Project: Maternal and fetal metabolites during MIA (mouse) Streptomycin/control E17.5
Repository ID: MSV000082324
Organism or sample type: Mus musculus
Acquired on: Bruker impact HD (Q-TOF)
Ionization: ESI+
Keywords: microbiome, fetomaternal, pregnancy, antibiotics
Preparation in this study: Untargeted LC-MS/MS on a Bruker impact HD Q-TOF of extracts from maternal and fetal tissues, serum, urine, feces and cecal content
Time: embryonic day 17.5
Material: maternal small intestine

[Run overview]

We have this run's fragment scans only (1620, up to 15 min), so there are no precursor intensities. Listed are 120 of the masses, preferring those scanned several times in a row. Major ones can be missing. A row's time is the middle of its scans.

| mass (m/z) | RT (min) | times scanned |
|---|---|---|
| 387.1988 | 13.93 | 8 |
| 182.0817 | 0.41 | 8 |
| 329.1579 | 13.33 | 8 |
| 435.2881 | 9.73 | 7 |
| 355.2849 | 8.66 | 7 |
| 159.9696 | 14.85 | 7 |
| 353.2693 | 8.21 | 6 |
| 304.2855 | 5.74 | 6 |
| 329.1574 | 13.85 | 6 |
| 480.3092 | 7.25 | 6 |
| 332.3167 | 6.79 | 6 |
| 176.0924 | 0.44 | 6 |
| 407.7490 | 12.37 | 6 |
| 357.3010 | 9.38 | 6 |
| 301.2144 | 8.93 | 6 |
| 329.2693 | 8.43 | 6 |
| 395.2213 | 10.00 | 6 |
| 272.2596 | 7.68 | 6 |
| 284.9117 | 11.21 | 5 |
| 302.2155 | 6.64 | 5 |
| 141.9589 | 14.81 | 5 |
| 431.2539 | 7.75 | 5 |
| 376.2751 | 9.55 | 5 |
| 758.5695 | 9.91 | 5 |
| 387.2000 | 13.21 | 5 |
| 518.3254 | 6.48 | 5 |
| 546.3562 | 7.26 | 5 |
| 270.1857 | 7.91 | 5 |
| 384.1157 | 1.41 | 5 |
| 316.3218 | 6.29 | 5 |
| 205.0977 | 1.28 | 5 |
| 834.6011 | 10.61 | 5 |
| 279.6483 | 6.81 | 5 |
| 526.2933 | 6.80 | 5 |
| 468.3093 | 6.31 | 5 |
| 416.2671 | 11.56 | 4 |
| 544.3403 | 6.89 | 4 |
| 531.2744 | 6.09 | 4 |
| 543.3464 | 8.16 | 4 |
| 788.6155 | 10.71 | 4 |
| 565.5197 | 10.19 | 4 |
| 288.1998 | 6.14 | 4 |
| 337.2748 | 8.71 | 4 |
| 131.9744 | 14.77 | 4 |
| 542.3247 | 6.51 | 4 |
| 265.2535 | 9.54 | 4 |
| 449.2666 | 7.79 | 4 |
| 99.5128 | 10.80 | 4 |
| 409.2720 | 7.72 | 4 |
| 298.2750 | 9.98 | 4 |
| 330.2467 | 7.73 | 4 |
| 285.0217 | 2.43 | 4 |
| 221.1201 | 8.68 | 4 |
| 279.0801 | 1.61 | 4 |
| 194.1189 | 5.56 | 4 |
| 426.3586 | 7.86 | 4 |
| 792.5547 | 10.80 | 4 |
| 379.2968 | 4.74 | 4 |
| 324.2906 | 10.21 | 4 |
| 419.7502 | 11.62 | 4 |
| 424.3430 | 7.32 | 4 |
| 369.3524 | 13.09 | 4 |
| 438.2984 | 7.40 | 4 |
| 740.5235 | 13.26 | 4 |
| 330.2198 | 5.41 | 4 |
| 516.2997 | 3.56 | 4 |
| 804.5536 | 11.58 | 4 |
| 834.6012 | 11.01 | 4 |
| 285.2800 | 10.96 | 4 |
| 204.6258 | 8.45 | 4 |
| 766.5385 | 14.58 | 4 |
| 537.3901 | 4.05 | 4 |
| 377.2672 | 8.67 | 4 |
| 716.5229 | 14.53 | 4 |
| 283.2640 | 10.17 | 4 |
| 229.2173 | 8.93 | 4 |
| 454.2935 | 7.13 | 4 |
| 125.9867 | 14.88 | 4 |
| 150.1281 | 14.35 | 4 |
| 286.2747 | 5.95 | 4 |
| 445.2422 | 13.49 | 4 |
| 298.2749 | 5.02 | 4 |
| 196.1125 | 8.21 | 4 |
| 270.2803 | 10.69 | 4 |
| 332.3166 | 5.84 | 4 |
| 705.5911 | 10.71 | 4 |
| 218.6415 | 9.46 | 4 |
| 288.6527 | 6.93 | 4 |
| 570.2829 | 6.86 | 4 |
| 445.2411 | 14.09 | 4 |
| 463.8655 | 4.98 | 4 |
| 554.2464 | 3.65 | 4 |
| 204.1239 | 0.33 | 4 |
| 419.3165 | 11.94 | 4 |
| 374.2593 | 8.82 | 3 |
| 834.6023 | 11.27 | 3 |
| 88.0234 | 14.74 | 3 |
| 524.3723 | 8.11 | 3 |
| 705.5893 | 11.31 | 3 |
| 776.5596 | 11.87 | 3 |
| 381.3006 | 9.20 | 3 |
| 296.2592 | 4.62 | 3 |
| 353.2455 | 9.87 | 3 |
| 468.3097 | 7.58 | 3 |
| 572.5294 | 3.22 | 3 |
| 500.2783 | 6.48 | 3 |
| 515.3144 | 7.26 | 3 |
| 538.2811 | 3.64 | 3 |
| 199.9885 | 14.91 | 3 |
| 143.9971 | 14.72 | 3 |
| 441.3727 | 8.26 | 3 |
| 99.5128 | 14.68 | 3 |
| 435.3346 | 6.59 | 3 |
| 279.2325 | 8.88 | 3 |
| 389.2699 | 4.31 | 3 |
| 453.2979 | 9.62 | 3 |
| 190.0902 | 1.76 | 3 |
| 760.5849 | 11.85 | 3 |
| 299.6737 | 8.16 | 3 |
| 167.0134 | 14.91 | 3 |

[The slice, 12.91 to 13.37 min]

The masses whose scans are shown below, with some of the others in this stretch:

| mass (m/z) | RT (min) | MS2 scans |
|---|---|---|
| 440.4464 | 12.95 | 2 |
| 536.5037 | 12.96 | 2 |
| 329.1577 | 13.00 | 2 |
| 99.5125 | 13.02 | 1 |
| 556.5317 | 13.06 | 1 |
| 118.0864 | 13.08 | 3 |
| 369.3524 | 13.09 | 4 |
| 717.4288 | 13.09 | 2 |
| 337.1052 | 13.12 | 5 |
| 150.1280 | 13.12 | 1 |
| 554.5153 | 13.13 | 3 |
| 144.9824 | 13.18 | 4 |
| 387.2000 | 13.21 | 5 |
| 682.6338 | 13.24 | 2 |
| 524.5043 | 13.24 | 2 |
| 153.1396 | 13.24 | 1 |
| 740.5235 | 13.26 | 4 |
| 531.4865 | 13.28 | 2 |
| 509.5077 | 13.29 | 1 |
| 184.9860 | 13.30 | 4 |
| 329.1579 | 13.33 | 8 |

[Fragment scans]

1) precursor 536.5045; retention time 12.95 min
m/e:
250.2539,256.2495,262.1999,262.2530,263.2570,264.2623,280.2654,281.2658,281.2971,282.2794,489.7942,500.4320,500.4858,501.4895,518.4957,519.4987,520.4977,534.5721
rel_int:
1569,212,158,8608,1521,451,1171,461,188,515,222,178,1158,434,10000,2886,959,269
Tentative composition C34H66NO3+. This ion alone may not settle the call. Estimated probability 0.65.
Peaks:
  518.4957 C34H64NO2+ loss of H2O
  282.2794 C18H36NO+
  262.2530 C18H32N+
  250.2539 C17H32N+

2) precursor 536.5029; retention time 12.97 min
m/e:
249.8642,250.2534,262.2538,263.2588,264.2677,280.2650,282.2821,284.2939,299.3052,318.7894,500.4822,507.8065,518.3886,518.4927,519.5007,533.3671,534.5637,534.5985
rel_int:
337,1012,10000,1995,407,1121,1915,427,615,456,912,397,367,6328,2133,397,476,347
Ion C34H66NO3+, likely [M+H]+ of C34H65NO3; structure open. Estimated probability 0.96.
Peaks:
  518.4927 C34H64NO2+ loss of H2O
  500.4822 C34H62NO+ loss of 2 H2O
  284.2939 C18H38NO+
  280.2650 C18H34NO+
  264.2677 C18H34N+
  262.2538 C18H32N+
  250.2534 C17H32N+

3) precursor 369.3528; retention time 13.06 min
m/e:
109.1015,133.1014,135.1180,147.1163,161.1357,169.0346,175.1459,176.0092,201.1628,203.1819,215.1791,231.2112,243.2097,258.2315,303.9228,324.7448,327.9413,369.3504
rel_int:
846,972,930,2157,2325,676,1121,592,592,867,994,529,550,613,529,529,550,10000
The ion is C27H45+.

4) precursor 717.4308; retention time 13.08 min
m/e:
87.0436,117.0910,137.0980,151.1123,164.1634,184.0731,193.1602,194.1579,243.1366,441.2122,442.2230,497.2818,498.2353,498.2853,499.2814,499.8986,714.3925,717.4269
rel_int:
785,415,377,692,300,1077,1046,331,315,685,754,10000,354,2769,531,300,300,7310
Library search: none. Formula: undetermined. Low-mass fragments fit 151.1123 C10H15O+, 87.0436 C4H7O2+.

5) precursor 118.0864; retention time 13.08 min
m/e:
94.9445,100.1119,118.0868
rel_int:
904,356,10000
Tentative composition C5H12NO2+. This scan alone may not settle the call.

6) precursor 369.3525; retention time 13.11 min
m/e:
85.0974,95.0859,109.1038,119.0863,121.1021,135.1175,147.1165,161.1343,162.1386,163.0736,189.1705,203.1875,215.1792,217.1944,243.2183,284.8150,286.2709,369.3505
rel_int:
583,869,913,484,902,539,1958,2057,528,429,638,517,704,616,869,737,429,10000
The ion is C27H45+.

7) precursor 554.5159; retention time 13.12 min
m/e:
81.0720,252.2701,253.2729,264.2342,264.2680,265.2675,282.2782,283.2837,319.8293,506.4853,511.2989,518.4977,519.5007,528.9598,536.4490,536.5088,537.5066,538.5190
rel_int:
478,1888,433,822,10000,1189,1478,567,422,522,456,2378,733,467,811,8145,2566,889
Tentative composition C34H68NO4+. This scan alone may not settle the call.

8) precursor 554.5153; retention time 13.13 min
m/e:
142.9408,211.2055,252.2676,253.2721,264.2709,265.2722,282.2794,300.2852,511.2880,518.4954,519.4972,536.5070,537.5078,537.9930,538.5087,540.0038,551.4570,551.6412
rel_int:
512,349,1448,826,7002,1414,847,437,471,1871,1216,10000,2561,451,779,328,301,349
Tentative composition C34H68NO4+. This scan alone may not settle the call.

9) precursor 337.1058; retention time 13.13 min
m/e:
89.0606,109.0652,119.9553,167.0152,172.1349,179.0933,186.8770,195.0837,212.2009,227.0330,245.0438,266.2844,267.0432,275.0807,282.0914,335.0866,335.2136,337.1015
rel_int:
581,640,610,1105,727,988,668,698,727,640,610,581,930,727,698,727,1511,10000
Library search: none. Formula: undetermined. Low-mass fragments fit 109.0652 C7H9O+, 89.0606 C4H9O2+.

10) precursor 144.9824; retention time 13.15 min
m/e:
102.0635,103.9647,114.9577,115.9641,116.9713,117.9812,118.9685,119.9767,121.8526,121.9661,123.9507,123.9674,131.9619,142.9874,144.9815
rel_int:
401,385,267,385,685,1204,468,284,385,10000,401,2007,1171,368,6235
Likely inorganic or metal-containing ion. Estimated probability 0.80.

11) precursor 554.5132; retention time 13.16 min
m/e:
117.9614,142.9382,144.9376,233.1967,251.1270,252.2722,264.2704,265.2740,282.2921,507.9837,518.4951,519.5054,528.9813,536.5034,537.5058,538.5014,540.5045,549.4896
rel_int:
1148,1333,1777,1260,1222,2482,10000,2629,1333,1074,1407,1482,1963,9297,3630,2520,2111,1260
Tentative composition C34H68NO4+.

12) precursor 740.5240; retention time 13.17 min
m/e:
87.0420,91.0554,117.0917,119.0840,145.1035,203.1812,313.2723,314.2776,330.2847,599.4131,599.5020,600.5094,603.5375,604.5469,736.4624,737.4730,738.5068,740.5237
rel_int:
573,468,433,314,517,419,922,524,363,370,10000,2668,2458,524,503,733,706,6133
Lipid: PE 36:4 (C41H74NO8P, [M+H]+).
Peaks:
  740.5237 precursor
  603.5375 C39H71O4+
  600.5094 C35H71NO4P+
  599.5020 C39H67O4+
  117.0917 C6H13O2+

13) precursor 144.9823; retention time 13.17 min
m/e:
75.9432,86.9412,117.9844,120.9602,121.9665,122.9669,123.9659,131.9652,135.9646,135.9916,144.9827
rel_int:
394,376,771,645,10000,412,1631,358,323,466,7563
Likely inorganic or metal-containing ion. Estimated probability 0.80.

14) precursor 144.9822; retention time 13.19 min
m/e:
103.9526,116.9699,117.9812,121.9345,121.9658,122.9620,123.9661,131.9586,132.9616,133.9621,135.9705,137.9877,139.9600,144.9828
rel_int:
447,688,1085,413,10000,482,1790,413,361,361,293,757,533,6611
Likely inorganic or metal-containing ion. Estimated probability 0.80.

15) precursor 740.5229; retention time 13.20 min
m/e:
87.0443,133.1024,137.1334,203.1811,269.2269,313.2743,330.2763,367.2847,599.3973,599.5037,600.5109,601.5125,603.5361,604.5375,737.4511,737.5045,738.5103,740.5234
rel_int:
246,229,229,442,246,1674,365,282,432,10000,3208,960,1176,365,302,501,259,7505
phosphatidylethanolamine; PE 36:4; C41H74NO8P; [M+H]+.
Peaks:
  740.5234 precursor
  603.5361 C39H71O4+
  600.5109 C35H71NO4P+
  599.5037 C39H67O4+
  313.2743 C19H37O3+

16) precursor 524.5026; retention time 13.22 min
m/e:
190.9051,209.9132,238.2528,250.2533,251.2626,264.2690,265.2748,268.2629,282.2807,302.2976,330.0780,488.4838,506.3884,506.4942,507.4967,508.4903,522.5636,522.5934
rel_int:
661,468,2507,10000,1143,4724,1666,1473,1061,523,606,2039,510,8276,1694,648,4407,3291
Cer 33:1;O2, C33H65NO3, [M+H]+; ceramide by its class-specific fragments. Only the total of carbons and double bonds is known.
Peaks:
  506.4942 C33H64NO2+ loss of H2O
  488.4838 C33H62NO+ loss of 2 H2O
  282.2807 C18H36NO+
  268.2629 C17H34NO+
  264.2690 C18H34N+
  250.2533 C17H32N+
  238.2528 C16H32N+

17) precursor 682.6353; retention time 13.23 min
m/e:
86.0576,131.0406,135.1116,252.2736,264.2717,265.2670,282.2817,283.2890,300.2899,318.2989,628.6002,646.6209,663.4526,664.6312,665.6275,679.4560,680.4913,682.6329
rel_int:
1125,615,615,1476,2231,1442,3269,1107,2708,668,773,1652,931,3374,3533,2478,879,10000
The ion is C42H84NO5+.

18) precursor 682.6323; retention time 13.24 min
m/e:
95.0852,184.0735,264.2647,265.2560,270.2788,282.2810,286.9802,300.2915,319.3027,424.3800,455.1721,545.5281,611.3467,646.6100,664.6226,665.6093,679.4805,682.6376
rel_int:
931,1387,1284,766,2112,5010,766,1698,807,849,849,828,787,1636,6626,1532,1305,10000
Ion C42H84NO5+, likely [M+H]+ of C42H83NO5; structure open.

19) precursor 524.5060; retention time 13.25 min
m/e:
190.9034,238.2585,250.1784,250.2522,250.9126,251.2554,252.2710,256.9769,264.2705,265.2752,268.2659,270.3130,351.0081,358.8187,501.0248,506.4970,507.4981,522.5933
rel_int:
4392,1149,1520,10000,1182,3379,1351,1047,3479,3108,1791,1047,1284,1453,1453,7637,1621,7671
Ion C33H66NO3+, likely [M+H]+ of C33H65NO3; structure open.

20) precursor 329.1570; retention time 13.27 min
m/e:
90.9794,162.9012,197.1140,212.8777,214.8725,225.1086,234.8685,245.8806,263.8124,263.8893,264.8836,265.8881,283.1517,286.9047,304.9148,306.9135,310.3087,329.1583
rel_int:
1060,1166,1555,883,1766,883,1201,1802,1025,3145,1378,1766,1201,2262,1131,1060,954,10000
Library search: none. Formula: undetermined. Losses from the precursor: CH2O2 to 283.1517, C5H8O4 to 197.1140.

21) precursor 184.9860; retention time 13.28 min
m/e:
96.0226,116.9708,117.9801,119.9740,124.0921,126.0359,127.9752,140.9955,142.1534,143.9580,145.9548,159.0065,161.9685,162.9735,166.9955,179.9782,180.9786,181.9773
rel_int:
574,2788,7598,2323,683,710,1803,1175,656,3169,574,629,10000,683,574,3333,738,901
Likely inorganic or metal-containing ion. Estimated probability 0.80.

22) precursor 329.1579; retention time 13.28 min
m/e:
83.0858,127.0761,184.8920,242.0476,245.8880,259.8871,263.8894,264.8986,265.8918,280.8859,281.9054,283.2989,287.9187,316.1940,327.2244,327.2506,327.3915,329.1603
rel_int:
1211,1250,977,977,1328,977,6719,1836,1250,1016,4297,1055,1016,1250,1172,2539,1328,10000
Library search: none. Formula: undetermined. Low-mass fragments fit 127.0761 C7H11O2+, 83.0858 C6H11+.

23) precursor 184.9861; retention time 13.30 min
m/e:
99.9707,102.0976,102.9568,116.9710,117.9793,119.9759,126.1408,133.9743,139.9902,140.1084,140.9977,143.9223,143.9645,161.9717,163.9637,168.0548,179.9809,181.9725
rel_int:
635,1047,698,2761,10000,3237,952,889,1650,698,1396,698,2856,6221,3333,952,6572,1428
Likely inorganic or metal-containing ion. Estimated probability 0.80.

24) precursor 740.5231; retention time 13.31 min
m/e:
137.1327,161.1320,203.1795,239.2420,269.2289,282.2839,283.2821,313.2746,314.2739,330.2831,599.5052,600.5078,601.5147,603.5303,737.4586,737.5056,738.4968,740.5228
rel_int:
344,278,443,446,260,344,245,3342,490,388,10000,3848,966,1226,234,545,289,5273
Fragments are those of a phosphatidylethanolamine. Mass fits PE 36:4, C41H74NO8P, as [M+H]+.
Peaks:
  740.5228 precursor
  599.5052 C39H67O4+
  313.2746 C19H37O3+
  203.1795 C15H23+

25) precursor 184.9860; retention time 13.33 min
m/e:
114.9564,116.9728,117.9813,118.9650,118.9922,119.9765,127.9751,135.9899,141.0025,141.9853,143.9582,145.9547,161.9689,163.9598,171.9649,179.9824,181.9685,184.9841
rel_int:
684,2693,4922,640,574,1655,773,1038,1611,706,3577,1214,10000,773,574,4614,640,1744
Likely inorganic or metal-containing ion. Estimated probability 0.80.

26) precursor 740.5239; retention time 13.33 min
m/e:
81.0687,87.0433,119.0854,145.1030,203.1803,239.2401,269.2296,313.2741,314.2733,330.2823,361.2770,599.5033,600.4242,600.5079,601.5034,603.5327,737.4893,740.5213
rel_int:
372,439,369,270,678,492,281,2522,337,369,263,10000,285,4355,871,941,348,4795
phosphatidylethanolamine; PE 36:4; C41H74NO8P; [M+H]+. Sum composition; the individual chains are not resolved.
Peaks:
  603.5327 C39H71O4+
  599.5033 C39H67O4+
  313.2741 C19H37O3+
  203.1803 C15H23+
  87.0433 C4H7O2+

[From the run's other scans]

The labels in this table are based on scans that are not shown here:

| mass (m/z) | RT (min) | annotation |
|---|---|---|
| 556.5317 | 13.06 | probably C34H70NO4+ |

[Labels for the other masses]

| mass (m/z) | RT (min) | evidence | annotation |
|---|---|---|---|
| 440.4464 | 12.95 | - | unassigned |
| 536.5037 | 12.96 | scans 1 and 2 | probably C34H65NO3 [M+H]+ |
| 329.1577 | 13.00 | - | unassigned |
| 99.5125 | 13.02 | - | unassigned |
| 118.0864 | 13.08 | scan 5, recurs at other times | tentatively C5H12NO2+ (perhaps background, or a peak's tail) |
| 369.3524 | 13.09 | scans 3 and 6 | probably C27H45+ |
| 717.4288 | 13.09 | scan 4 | unassigned |
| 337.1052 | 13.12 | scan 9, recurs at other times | unassigned (perhaps background, or a peak's tail) |
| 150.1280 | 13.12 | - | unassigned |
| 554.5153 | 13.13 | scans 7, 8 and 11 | tentatively C34H68NO4+ |
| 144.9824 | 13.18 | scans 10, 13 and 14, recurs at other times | probably an inorganic or metal-containing ion (perhaps background, or a peak's tail) |
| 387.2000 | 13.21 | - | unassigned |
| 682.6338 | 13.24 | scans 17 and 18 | probably C42H83NO5 [M+H]+ |
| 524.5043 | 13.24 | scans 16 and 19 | Cer 33:1;O2, C33H65NO3 [M+H]+ |
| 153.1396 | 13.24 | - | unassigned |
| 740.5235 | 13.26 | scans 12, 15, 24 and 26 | PE 36:4, C41H74NO8P [M+H]+ |
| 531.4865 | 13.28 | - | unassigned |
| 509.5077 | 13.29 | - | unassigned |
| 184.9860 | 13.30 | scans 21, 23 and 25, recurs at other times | probably an inorganic or metal-containing ion (perhaps background, or a peak's tail) |
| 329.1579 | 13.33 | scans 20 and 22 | unassigned |